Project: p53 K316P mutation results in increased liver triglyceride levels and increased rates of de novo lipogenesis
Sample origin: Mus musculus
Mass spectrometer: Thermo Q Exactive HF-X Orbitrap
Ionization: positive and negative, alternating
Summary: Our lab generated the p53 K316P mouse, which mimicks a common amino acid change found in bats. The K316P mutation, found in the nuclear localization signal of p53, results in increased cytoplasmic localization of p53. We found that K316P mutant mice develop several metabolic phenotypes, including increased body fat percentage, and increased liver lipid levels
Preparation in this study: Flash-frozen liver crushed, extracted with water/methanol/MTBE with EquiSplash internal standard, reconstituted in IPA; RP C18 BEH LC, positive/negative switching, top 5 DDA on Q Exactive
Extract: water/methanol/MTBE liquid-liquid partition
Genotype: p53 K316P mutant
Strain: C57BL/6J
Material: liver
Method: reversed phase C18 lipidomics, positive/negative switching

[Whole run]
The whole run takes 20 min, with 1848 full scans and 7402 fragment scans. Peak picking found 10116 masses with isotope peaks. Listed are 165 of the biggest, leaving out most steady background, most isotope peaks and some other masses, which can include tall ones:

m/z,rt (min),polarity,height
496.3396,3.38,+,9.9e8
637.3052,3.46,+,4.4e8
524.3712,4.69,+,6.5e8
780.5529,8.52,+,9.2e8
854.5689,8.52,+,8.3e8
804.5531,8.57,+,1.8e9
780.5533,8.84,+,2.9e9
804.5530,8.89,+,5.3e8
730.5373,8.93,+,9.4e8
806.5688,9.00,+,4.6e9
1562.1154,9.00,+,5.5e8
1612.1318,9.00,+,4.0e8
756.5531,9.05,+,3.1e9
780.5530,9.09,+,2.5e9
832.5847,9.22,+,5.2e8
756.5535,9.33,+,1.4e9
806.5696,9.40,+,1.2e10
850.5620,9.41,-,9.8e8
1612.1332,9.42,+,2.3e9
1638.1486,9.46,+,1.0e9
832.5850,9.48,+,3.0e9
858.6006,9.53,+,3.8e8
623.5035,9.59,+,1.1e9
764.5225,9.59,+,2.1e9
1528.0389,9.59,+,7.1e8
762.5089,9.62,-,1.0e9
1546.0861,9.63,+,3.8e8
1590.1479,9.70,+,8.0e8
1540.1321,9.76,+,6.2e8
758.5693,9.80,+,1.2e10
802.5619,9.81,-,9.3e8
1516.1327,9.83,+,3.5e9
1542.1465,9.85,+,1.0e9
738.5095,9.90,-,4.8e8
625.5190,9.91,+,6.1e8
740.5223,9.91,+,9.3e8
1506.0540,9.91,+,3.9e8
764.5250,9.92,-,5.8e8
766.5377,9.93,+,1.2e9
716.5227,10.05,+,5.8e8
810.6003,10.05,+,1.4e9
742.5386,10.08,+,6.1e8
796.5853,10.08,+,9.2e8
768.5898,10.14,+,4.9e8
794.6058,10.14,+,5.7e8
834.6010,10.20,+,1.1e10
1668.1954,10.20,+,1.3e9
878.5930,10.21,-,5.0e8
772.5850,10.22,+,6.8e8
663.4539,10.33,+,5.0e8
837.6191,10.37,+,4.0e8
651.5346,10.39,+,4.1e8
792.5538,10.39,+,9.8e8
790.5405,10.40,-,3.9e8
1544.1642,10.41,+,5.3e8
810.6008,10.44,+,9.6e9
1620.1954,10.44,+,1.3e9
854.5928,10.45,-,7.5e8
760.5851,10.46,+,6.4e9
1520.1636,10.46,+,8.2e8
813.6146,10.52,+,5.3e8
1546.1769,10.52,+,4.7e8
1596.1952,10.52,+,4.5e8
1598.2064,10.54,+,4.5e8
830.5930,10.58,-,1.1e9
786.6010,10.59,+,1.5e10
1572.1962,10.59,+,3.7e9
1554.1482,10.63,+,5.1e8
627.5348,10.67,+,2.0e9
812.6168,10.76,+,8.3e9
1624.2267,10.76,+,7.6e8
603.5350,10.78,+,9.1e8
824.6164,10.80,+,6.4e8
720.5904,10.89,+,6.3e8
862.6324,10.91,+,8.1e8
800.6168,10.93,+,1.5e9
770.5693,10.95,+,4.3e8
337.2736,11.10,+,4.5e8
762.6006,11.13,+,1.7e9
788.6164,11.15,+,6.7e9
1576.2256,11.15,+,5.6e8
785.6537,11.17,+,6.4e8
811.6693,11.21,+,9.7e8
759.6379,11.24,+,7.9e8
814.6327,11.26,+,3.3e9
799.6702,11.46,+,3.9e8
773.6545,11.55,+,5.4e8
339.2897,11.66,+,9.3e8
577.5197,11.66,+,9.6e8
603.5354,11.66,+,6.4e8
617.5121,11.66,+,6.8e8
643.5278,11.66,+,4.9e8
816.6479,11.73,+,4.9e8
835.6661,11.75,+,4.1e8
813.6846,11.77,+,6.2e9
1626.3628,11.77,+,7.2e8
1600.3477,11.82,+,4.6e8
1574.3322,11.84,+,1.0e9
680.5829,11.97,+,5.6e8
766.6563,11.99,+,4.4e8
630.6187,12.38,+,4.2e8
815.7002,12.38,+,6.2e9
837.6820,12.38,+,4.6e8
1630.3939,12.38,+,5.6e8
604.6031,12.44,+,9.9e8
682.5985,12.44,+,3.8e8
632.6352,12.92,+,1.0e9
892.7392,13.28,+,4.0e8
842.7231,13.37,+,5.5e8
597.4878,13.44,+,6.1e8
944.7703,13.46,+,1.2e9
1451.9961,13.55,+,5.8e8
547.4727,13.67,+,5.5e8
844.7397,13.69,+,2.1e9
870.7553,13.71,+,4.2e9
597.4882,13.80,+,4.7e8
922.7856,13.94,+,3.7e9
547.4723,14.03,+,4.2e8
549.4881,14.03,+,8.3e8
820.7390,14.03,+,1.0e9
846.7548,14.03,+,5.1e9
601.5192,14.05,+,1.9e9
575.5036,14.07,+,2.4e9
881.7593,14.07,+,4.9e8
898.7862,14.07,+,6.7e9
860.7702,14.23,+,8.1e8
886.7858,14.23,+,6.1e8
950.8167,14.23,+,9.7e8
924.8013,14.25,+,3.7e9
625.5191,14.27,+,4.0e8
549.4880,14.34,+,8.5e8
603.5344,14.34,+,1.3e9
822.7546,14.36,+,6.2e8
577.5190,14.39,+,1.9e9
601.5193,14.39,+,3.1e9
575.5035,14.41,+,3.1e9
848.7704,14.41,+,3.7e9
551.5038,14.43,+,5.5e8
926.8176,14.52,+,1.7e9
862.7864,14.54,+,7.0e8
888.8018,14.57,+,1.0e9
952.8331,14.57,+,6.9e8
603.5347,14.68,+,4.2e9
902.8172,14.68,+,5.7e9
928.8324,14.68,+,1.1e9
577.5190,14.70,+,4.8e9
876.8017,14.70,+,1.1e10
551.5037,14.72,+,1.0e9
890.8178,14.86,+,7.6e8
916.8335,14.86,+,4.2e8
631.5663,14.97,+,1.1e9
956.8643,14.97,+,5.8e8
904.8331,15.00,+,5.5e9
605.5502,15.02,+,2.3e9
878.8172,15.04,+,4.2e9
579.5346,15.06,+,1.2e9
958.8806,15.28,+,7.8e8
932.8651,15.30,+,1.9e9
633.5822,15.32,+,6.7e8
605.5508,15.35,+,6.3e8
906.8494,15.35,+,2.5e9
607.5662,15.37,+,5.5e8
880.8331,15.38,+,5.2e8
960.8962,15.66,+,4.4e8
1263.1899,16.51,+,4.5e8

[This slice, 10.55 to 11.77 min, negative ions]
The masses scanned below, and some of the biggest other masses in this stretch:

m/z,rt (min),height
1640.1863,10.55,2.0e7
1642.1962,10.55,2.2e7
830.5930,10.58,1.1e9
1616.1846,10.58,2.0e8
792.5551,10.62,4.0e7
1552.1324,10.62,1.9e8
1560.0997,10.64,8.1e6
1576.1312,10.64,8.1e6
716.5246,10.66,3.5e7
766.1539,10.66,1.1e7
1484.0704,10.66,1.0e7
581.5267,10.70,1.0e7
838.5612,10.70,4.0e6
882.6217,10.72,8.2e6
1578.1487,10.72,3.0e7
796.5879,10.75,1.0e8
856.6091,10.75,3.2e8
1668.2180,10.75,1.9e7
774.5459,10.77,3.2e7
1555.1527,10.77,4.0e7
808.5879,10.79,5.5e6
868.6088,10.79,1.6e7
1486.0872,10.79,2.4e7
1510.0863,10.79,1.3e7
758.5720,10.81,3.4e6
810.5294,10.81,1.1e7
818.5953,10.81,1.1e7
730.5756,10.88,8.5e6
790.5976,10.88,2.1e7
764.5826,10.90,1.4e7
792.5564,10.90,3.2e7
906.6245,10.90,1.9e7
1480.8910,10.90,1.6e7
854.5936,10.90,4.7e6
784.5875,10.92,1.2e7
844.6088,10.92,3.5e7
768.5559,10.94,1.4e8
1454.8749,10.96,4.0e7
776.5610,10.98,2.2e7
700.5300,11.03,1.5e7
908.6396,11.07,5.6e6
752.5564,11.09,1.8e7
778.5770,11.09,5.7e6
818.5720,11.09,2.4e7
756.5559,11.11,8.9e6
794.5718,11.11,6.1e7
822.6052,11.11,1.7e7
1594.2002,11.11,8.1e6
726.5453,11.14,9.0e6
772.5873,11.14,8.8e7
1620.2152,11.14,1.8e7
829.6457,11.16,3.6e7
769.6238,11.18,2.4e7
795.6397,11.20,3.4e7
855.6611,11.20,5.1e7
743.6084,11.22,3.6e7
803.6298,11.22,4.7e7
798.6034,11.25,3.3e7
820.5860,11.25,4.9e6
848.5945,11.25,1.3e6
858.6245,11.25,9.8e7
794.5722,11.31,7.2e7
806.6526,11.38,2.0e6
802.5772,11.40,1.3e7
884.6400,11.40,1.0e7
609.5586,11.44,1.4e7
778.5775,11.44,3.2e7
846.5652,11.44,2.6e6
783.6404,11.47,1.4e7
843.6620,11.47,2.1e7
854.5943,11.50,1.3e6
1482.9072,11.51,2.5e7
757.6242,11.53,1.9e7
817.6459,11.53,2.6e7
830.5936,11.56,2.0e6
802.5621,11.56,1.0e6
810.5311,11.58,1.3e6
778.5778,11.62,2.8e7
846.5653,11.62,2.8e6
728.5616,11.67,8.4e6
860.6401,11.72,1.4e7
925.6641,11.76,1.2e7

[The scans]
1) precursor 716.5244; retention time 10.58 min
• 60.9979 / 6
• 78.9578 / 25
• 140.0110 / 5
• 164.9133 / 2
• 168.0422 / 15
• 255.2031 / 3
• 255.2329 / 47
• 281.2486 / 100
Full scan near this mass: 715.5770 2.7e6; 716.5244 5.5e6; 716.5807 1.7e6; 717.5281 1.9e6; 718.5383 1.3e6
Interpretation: Level 3: PE 16:0_18:1 | C39H76NO8P | [M-H]-.
Assigned peaks:
  255.2329: C16H31O2-
  281.2486: C18H33O2-

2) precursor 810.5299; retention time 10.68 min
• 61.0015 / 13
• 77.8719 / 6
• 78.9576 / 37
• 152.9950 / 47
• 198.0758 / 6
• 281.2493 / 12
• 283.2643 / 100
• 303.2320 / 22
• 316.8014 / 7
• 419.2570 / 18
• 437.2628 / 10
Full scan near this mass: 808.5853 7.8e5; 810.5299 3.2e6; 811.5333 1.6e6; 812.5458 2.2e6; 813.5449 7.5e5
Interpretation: Likely formula C44H78NO10P ([M-H]-, ion C44H77NO10P-). Estimated probability 0.95. Likely class: Glycerophospholipids.
Assigned peaks:
  281.2493: C18H33O2-
  283.2643: C18H35O2-
  419.2570: C21H40O6P-

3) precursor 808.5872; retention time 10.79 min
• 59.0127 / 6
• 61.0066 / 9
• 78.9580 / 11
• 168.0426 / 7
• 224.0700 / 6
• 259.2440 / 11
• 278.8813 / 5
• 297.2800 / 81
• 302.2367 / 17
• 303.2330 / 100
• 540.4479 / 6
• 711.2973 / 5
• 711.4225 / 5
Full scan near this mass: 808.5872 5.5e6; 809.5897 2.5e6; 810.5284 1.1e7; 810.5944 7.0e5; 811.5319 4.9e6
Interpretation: Composition C46H83NO8P-; not identified further. Another ion of the same compound would help confirm this. Estimated probability 0.98.
Assigned peaks:
  224.0700: C7H15NO5P-
  259.2440: C19H31-
  297.2800: C19H37O2-
  303.2330: C20H31O2-

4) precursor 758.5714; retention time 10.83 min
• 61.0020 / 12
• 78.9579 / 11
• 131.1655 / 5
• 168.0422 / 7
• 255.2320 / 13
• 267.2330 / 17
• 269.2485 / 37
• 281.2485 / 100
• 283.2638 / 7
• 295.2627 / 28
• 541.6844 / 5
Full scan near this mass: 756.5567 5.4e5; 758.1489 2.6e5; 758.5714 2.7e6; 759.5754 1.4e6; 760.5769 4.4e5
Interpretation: Tentative composition C42H81NO8P-. Another ion of the same compound would help confirm this.

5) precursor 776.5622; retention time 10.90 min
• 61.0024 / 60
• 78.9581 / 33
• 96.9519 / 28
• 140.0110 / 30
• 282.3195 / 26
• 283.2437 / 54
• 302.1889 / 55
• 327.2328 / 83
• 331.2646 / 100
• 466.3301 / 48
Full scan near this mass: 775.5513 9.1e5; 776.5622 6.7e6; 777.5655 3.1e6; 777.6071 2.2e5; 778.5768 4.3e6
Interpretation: Likely formula C45H80NO7P ([M-H]-, ion C45H79NO7P-). Estimated probability 0.91. Likely class: Glycerophospholipids.
Assigned peaks:
  140.0110: C6H4O4-•
  283.2437: C21H31-
  302.1889: C19H26O3-•
  327.2328: C15H36O5P-
  331.2646: C22H35O2-

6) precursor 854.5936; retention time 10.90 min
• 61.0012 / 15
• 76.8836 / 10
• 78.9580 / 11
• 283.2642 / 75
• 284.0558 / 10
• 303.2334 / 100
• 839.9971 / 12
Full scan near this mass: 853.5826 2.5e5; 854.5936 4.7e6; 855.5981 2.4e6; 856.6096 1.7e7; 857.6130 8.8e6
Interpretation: Composition C47H85NO10P-; not identified further. Estimated probability 1.00. Likely class: Glycerophospholipids.
Assigned peaks:
  283.2642: C18H35O2-
  284.0558: C8H15NO8P-
  303.2334: C20H31O2-

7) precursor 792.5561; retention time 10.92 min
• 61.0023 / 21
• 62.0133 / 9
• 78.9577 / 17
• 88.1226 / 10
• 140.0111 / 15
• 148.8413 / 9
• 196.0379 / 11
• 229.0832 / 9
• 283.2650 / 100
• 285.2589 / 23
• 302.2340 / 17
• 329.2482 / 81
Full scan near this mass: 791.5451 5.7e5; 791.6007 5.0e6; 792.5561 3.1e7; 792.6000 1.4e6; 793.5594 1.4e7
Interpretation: [M-H]- of PE 18:0_22:5, C45H80NO8P (rule-based lipid annotation).
Assigned peaks:
  140.0111: C6H4O4-•
  196.0379: C5H11NO5P-
  283.2650: C18H35O2-
  285.2589: C21H33-
  302.2340: C16H32NO4-

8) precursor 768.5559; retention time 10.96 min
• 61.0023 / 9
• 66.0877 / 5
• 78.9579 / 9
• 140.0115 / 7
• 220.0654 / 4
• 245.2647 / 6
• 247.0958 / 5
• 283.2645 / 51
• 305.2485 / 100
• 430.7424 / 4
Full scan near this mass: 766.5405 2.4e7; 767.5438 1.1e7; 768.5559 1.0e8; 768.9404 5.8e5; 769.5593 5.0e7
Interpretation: Fragments are those of a phosphatidylethanolamine. Mass fits PE 18:0_20:3, C43H80NO8P, as [M-H]-.
Assigned peaks:
  140.0115: C2H7NO4P-
  247.0958: C7H20O7P-
  283.2645: C18H35O2-
  305.2485: C20H33O2-

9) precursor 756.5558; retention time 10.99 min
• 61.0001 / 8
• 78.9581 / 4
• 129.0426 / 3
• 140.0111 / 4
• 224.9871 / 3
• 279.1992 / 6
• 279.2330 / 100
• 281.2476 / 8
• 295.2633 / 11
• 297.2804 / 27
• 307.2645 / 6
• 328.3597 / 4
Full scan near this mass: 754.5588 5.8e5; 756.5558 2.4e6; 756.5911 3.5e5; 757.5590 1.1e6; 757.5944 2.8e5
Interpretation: Lipid: PE 18:2_19:0 (C42H80NO8P, [M-H]-). Chain lengths come from the fragments; sn-positions and double-bond positions are open.
Assigned peaks:
  279.2330: C18H31O2-
  297.2804: C19H37O2-
  307.2645: C20H35O2-

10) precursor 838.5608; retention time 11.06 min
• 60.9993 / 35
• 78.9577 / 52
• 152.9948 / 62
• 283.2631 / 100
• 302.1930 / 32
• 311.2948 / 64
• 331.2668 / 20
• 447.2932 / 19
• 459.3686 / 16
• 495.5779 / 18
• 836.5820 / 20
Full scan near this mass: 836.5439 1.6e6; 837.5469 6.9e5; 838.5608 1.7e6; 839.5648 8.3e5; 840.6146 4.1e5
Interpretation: Composition C46H81NO10P-; not identified further. Another ion of the same compound would help confirm this.

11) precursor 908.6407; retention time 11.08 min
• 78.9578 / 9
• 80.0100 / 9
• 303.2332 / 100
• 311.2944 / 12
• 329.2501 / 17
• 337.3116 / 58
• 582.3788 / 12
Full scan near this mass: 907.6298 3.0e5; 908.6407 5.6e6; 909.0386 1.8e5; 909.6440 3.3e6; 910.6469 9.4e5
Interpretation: Likely formula C50H90NO8P ([M+HCOO]-, ion C51H91NO10P-). Estimated probability 0.92. Likely class: Glycerophospholipids.
Assigned peaks:
  303.2332: C20H31O2-
  329.2501: C22H33O2-
  337.3116: C22H41O2-
  582.3788: C28H57NO9P-

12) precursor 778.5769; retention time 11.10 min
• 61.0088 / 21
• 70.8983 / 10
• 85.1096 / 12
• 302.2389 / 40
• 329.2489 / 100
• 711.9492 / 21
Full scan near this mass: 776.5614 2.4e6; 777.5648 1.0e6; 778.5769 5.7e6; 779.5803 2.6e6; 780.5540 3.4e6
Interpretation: Tentative composition C45H81NO7P-.
Assigned peaks:
  329.2489: C22H33O2-

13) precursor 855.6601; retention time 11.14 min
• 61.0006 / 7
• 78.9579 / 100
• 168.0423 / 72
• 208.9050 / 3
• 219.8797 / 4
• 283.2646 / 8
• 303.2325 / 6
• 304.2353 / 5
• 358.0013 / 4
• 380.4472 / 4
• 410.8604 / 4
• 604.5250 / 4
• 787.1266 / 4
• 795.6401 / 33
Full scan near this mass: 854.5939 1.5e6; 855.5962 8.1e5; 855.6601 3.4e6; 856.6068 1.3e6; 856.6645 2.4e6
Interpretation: [M+HCOO]- of SM 42:3;O2, C47H91N2O6P (rule-based lipid annotation).
Assigned peaks:
  283.2646: C18H35O2-
  795.6401: C46H88N2O6P- loss of C2H4O2

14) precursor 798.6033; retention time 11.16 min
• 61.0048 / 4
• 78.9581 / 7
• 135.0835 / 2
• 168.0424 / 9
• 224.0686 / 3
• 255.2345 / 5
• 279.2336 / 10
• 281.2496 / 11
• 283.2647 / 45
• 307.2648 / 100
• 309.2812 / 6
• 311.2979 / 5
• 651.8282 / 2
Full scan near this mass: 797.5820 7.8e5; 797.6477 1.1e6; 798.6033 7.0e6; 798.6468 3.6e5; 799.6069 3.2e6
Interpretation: Likely formula C45H86NO8P ([M-H]-, ion C45H85NO8P-). Estimated probability 0.98. Likely class: Glycerophospholipids.
Assigned peaks:
  255.2345: C16H31O2-
  279.2336: C18H31O2-
  281.2496: C18H33O2-
  283.2647: C18H35O2-
  307.2648: C20H35O2-
  309.2812: C20H37O2-
  311.2979: C20H39O2-
Candidates for C45H86NO8P [M-H]-, with the chance of each:
  CCCCCC=CCC=CCCCCCCCCCC(=O)OC(COC(=O)CCCCCCCCCCCCCCCCC)COP(=O)(O)OCCN(C)C 18%
  CCCCCC=CCC=CCCCCCCCCCC(=O)OCC(COP(=O)(O)OCCN(C)C)OC(=O)CCCCCCCCCCCCCCCCC 11%
  something else 71%

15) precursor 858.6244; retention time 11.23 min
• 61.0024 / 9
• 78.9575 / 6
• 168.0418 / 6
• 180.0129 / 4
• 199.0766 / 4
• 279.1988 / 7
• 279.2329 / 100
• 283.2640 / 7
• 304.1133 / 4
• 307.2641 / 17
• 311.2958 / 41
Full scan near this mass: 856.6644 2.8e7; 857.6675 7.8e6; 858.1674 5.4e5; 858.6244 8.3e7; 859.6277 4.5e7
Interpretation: Likely formula C46H88NO8P ([M+HCOO]-, ion C47H89NO10P-). Estimated probability 0.96. Likely class: Glycerophospholipids.
Assigned peaks:
  279.2329: C18H31O2-
  311.2958: C20H39O2-

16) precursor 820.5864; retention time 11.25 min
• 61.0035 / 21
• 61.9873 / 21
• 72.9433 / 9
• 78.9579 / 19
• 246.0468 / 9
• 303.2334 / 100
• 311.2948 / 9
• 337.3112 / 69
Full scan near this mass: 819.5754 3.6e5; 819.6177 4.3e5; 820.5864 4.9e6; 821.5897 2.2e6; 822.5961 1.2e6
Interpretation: Comes out with scan 14, and together they fit one molecule, C45H86NO8P, as [M-H]- there and [M+Na-2H]- here. Going by this scan only: Composition C47H83NO8P-; not identified further. Estimated probability 0.99. Likely class: Glycerophospholipids.
Assigned peaks:
  303.2334: C20H31O2-
  337.3112: C22H41O2-

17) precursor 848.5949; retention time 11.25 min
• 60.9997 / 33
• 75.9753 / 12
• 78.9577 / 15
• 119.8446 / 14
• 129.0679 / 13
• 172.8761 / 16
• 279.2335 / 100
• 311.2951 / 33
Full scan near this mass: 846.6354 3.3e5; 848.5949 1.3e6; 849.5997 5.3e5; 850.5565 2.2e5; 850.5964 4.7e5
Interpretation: Comes out with scan 15, and together they fit one molecule, C46H88NO8P, as [M+HCOO]- there and [M+Cl]- here. That would make the ion C46H88ClNO8P-.

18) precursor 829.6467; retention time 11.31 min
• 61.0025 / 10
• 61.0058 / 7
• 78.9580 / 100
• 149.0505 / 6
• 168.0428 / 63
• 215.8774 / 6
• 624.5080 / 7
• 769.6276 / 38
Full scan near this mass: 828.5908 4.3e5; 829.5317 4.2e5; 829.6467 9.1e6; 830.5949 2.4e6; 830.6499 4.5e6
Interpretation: Level 3: SM 40:2;O2 | C45H89N2O6P | [M+HCOO]-. Only the total of carbons and double bonds is known.
Assigned peaks:
  168.0428: C4H11NO4P-
  769.6276: C44H86N2O6P- loss of C2H4O2

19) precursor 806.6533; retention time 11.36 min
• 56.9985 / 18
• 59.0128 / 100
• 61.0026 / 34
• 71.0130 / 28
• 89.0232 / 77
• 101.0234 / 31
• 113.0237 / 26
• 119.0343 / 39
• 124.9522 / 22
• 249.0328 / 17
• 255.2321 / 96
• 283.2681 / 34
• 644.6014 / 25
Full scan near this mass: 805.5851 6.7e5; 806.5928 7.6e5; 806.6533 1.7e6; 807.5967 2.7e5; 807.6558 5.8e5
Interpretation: Tentative composition C48H88NO8-. Another ion of the same compound would help confirm this.

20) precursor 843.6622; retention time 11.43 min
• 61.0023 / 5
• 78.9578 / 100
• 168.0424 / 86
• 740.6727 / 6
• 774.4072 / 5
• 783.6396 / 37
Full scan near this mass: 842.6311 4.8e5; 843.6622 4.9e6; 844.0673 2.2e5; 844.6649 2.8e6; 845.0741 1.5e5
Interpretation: SM 41:2;O2, C46H91N2O6P, [M+HCOO]-; sphingomyelin by its class-specific fragments.
Assigned peaks:
  740.6727: C45H91NO4P-
  783.6396: C45H88N2O6P- loss of C2H4O2

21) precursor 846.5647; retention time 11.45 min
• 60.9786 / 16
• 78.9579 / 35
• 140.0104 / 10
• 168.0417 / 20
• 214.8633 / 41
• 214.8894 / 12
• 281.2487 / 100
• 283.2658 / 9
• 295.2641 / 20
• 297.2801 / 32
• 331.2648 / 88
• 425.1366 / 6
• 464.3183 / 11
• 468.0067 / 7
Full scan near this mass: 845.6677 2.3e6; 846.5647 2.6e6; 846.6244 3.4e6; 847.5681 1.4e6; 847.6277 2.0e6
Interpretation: Lipid PE O-40:5 (C45H82NO7P, [M-H+HCOONa]-); chains and positions are not fixed. Another ion of the same compound would help confirm this. Estimated probability 0.92.
Assigned peaks:
  281.2487: C18H33O2-
  283.2658: C18H35O2-
  295.2641: C17H36NaO2-
  297.2801: C19H37O2-
  331.2648: C22H35O2-

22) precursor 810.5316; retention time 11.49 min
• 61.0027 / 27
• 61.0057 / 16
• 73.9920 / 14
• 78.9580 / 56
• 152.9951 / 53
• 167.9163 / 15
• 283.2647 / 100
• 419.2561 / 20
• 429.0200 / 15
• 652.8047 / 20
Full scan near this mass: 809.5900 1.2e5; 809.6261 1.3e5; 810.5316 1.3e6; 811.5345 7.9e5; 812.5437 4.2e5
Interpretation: Composition C44H77NO10P-; not identified further.

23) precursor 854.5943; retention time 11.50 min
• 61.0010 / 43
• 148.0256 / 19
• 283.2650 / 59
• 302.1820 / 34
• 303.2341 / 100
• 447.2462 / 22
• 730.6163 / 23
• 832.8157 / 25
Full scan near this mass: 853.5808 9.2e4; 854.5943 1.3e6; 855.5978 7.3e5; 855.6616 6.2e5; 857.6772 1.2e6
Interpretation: Tentative composition C47H85NO10P-. This scan alone may not settle the call. Estimated probability 0.82.
Assigned peaks:
  148.0256: C4H6NO5-
  283.2650: C18H35O2-
  303.2341: C20H31O2-

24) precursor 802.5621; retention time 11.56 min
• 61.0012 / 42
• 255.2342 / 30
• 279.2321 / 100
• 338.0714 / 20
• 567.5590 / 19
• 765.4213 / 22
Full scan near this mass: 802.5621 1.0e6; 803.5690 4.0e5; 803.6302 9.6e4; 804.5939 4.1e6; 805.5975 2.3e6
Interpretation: Composition C43H81NO10P-; not identified further. This scan alone may not settle the call.

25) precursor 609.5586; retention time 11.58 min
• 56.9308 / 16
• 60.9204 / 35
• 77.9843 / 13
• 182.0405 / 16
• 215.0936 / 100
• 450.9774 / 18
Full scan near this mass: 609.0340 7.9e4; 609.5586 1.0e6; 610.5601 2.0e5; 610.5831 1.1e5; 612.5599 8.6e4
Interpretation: Tentative composition C37H73N2O4-. Another ion of the same compound would help confirm this.

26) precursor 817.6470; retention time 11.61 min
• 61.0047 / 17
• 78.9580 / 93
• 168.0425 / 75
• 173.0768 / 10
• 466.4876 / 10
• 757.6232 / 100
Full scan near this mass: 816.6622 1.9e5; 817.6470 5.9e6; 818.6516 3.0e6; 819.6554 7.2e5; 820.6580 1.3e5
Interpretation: Fragments are those of a sphingomyelin. Mass fits SM 39:1;O2, C44H89N2O6P, as [M+HCOO]-.
Assigned peaks:
  168.0425: C8H8O4-•
  757.6232: C43H86N2O6P- loss of C2H4O2

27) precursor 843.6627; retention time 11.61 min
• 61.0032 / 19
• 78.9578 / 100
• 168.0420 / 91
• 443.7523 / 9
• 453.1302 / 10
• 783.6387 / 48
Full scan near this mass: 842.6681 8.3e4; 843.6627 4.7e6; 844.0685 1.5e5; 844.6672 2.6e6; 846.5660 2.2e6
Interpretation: Tentative composition C47H92N2O8P-.

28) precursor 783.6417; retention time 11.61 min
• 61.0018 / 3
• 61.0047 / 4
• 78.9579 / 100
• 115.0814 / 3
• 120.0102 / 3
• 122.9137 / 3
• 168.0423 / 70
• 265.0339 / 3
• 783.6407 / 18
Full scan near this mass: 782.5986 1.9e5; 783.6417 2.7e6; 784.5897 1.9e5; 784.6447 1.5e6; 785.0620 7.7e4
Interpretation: Elutes with scan 20, which has this ion among its fragments, so it may be a piece formed before the scan. Going by this scan only: Tentative composition C45H88N2O6P-.

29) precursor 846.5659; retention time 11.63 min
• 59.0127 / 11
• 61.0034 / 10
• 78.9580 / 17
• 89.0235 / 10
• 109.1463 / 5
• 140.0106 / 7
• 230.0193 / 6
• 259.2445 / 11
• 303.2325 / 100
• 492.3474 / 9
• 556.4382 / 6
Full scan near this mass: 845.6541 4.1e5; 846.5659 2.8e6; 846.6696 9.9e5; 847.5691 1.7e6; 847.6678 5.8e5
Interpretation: Probably PE O-40:5, C45H82NO7P, as [M-H+HCOONa]-. Another ion of the same compound would help confirm this. Estimated probability 0.85.
Assigned peaks:
  259.2445: C19H31-
  303.2325: C18H32NaO2-

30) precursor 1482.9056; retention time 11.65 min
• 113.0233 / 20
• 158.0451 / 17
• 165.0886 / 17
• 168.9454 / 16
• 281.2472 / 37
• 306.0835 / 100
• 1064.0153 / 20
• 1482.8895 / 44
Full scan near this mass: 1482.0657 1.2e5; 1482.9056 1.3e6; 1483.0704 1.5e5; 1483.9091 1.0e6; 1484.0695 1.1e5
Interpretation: Tentatively CCCCCCCCCCCCCC=CC(O)C(COC1OC(CO)C(OC2OC(CO)C(OC3OC(CO)C(O)C(O)C3NC(C)=O)C(OC3(C(=O)O)CC(O)C(NC(=O)CO)C(C(O)C(O)CO)O3)C2O)C(O)C1O)NC(=O)CCCCCCCCCCCCCCCCCCCCCCC or a related isomer (C73H133N3O27, [M-H]-). This scan alone may not settle the call. Estimated probability 0.51.
Assigned peaks:
  113.0233: C3H3N3O2-•
  165.0886: C5H13N2O4-
  306.0835: C11H16NO9-
Candidates for C73H133N3O27 [M-H]-, with the chance of each:
  CCCCCCCCCCCCCC=CC(O)C(COC1OC(CO)C(OC2OC(CO)C(OC3OC(CO)C(O)C(O)C3NC(C)=O)C(OC3(C(=O)O)CC(O)C(NC(=O)CO)C(C(O)C(O)CO)O3)C2O)C(O)C1O)NC(=O)CCCCCCCCCCCCCCCCCCCCCCC 14%
  something else 86%

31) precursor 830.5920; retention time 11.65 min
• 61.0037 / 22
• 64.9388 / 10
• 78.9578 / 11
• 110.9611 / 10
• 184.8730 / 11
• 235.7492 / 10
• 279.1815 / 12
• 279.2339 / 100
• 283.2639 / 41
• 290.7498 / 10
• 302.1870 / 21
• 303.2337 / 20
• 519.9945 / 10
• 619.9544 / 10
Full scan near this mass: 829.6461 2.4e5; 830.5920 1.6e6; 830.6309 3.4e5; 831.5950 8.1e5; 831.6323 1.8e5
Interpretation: Composition C45H85NO10P-; not identified further. This scan alone may not settle the call.

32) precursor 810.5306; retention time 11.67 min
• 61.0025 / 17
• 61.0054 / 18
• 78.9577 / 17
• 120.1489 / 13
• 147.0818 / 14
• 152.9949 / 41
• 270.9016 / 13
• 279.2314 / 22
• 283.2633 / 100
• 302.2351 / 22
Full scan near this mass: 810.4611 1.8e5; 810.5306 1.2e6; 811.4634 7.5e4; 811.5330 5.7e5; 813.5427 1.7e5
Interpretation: Tentative composition C44H77NO10P-. The call may need more than this one scan.

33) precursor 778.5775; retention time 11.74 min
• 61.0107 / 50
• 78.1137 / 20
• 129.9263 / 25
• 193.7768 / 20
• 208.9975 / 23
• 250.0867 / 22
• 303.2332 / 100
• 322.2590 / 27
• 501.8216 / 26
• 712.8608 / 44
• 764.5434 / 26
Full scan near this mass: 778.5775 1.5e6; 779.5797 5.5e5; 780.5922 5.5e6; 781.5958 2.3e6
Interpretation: Elutes with scan 29, and together they fit one molecule, C45H82NO7P, as [M-H+HCOONa]- there and [M-H]- here. So this ion is probably C45H81NO7P-.

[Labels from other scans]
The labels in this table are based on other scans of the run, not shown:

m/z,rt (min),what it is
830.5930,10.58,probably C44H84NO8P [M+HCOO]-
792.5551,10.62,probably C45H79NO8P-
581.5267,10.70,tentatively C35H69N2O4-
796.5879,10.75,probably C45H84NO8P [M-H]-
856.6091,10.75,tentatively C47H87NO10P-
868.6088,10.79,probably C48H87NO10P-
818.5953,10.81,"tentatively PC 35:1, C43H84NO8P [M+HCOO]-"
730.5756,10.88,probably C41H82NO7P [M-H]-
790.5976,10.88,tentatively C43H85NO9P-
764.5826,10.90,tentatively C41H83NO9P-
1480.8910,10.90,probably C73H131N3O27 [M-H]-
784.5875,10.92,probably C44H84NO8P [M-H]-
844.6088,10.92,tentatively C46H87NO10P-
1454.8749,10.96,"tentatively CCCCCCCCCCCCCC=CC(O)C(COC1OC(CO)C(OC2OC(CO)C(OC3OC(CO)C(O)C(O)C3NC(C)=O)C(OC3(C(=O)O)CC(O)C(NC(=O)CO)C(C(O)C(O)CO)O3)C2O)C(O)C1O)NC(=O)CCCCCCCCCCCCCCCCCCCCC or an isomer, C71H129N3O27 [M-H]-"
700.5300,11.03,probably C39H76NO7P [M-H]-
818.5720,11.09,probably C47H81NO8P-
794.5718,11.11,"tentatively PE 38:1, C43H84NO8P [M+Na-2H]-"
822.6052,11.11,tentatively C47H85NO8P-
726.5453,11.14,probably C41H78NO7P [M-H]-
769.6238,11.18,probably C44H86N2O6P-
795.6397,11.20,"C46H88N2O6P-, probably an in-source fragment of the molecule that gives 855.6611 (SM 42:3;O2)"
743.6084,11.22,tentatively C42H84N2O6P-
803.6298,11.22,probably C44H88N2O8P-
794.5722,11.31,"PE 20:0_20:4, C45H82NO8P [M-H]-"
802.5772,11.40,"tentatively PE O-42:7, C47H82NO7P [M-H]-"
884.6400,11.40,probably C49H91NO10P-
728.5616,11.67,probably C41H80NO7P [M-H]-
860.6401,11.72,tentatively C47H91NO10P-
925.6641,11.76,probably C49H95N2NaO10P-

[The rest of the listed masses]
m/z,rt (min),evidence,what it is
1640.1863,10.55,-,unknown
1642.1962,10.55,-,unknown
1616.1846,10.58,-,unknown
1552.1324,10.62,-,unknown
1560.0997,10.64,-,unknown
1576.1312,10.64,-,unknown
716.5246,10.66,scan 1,"PE 16:0_18:1, C39H76NO8P [M-H]-"
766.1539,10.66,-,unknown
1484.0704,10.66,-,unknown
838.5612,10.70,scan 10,probably C46H81NO10P-
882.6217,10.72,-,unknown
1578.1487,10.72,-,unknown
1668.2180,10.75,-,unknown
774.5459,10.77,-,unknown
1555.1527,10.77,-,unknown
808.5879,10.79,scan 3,probably C46H83NO8P-
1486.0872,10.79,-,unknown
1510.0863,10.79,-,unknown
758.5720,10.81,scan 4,tentatively C42H81NO8P-
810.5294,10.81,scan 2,probably C44H78NO10P [M-H]-
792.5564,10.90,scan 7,"PE 18:0_22:5, C45H80NO8P [M-H]-"
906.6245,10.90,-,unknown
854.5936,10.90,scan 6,C47H85NO10P-
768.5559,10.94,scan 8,"PE 18:0_20:3, C43H80NO8P [M-H]-"
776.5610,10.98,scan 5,probably C45H80NO7P [M-H]-
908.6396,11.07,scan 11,probably C50H90NO8P [M+HCOO]-
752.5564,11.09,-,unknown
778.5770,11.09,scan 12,tentatively C45H81NO7P-
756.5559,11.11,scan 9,"PE 18:2_19:0, C42H80NO8P [M-H]-"
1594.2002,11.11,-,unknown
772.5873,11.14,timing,probably [M-H]- of the molecule that gives 794.5718 (tentatively PE 38:1)
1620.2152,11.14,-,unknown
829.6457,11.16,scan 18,"SM 40:2;O2, C45H89N2O6P [M+HCOO]-"
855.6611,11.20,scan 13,"SM 42:3;O2, C47H91N2O6P [M+HCOO]-"
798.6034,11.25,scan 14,probably C45H86NO8P [M-H]-
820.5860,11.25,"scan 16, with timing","C47H83NO8P-, though it may just be [M+Na-2H]- of the molecule that gives 798.6034 (C45H86NO8P)"
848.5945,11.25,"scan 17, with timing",probably [M+Cl]- of the molecule that gives 858.6245 (C46H88NO8P)
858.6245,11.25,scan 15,probably C46H88NO8P [M+HCOO]-
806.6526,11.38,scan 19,tentatively C48H88NO8-
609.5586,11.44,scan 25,tentatively C37H73N2O4-
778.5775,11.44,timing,probably [M-H]- of the molecule that gives 846.5652 (likely PE O-40:5)
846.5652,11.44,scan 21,"likely PE O-40:5, C45H82NO7P [M-H+HCOONa]-"
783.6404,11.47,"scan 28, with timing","C45H88N2O6P-, probably an in-source fragment of the molecule that gives 843.6620 (SM 41:2;O2)"
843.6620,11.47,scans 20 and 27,"SM 41:2;O2, C46H91N2O6P [M+HCOO]-"
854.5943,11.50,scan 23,tentatively C47H85NO10P-
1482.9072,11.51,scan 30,"tentatively CCCCCCCCCCCCCC=CC(O)C(COC1OC(CO)C(OC2OC(CO)C(OC3OC(CO)C(O)C(O)C3NC(C)=O)C(OC3(C(=O)O)CC(O)C(NC(=O)CO)C(C(O)C(O)CO)O3)C2O)C(O)C1O)NC(=O)CCCCCCCCCCCCCCCCCCCCCCC or an isomer, C73H133N3O27 [M-H]-"
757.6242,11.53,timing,probably an in-source fragment of the molecule that gives 817.6459 (SM 39:1;O2)
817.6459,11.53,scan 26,"SM 39:1;O2, C44H89N2O6P [M+HCOO]-"
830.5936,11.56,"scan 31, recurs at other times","probably C45H85NO10P- (perhaps background, or a peak's tail)"
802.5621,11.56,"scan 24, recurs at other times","probably C43H81NO10P- (perhaps background, or a peak's tail)"
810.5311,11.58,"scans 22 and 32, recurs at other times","probably C44H77NO10P- (perhaps background, or a peak's tail)"
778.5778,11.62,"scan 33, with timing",probably [M-H]- of the molecule that gives 846.5653 (likely PE O-40:5)
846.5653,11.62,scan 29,"likely PE O-40:5, C45H82NO7P [M-H+HCOONa]-"

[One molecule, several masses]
- At 11.11 min, 2 masses probably come from one molecule, tentatively PE 38:1 (C43H84NO8P): 794.5718 [M+Na-2H]- and 772.5873 [M-H]-.
- At 11.20 min, 2 masses probably come from one molecule, SM 42:3;O2 (C47H91N2O6P): 855.6611 [M+HCOO]- and 795.6397 fragment.
- At 11.25 min, 2 masses probably come from one molecule, C46H88NO8P: 858.6245 [M+HCOO]- and 848.5945 [M+Cl]-.
- At 11.44 min, 2 masses probably come from one molecule, likely PE O-40:5 (C45H82NO7P): 846.5652 [M-H+HCOONa]- and 778.5775 [M-H]-.
- At 11.47 min, 2 masses probably come from one molecule, SM 41:2;O2 (C46H91N2O6P): 843.6620 [M+HCOO]- and 783.6404 fragment.
- At 11.53 min, 2 masses probably come from one molecule, SM 39:1;O2 (C44H89N2O6P): 817.6459 [M+HCOO]- and 757.6242 fragment.
- At 11.62 min, 2 masses probably come from one molecule, likely PE O-40:5 (C45H82NO7P): 846.5653 [M-H+HCOONa]- and 778.5778 [M-H]-.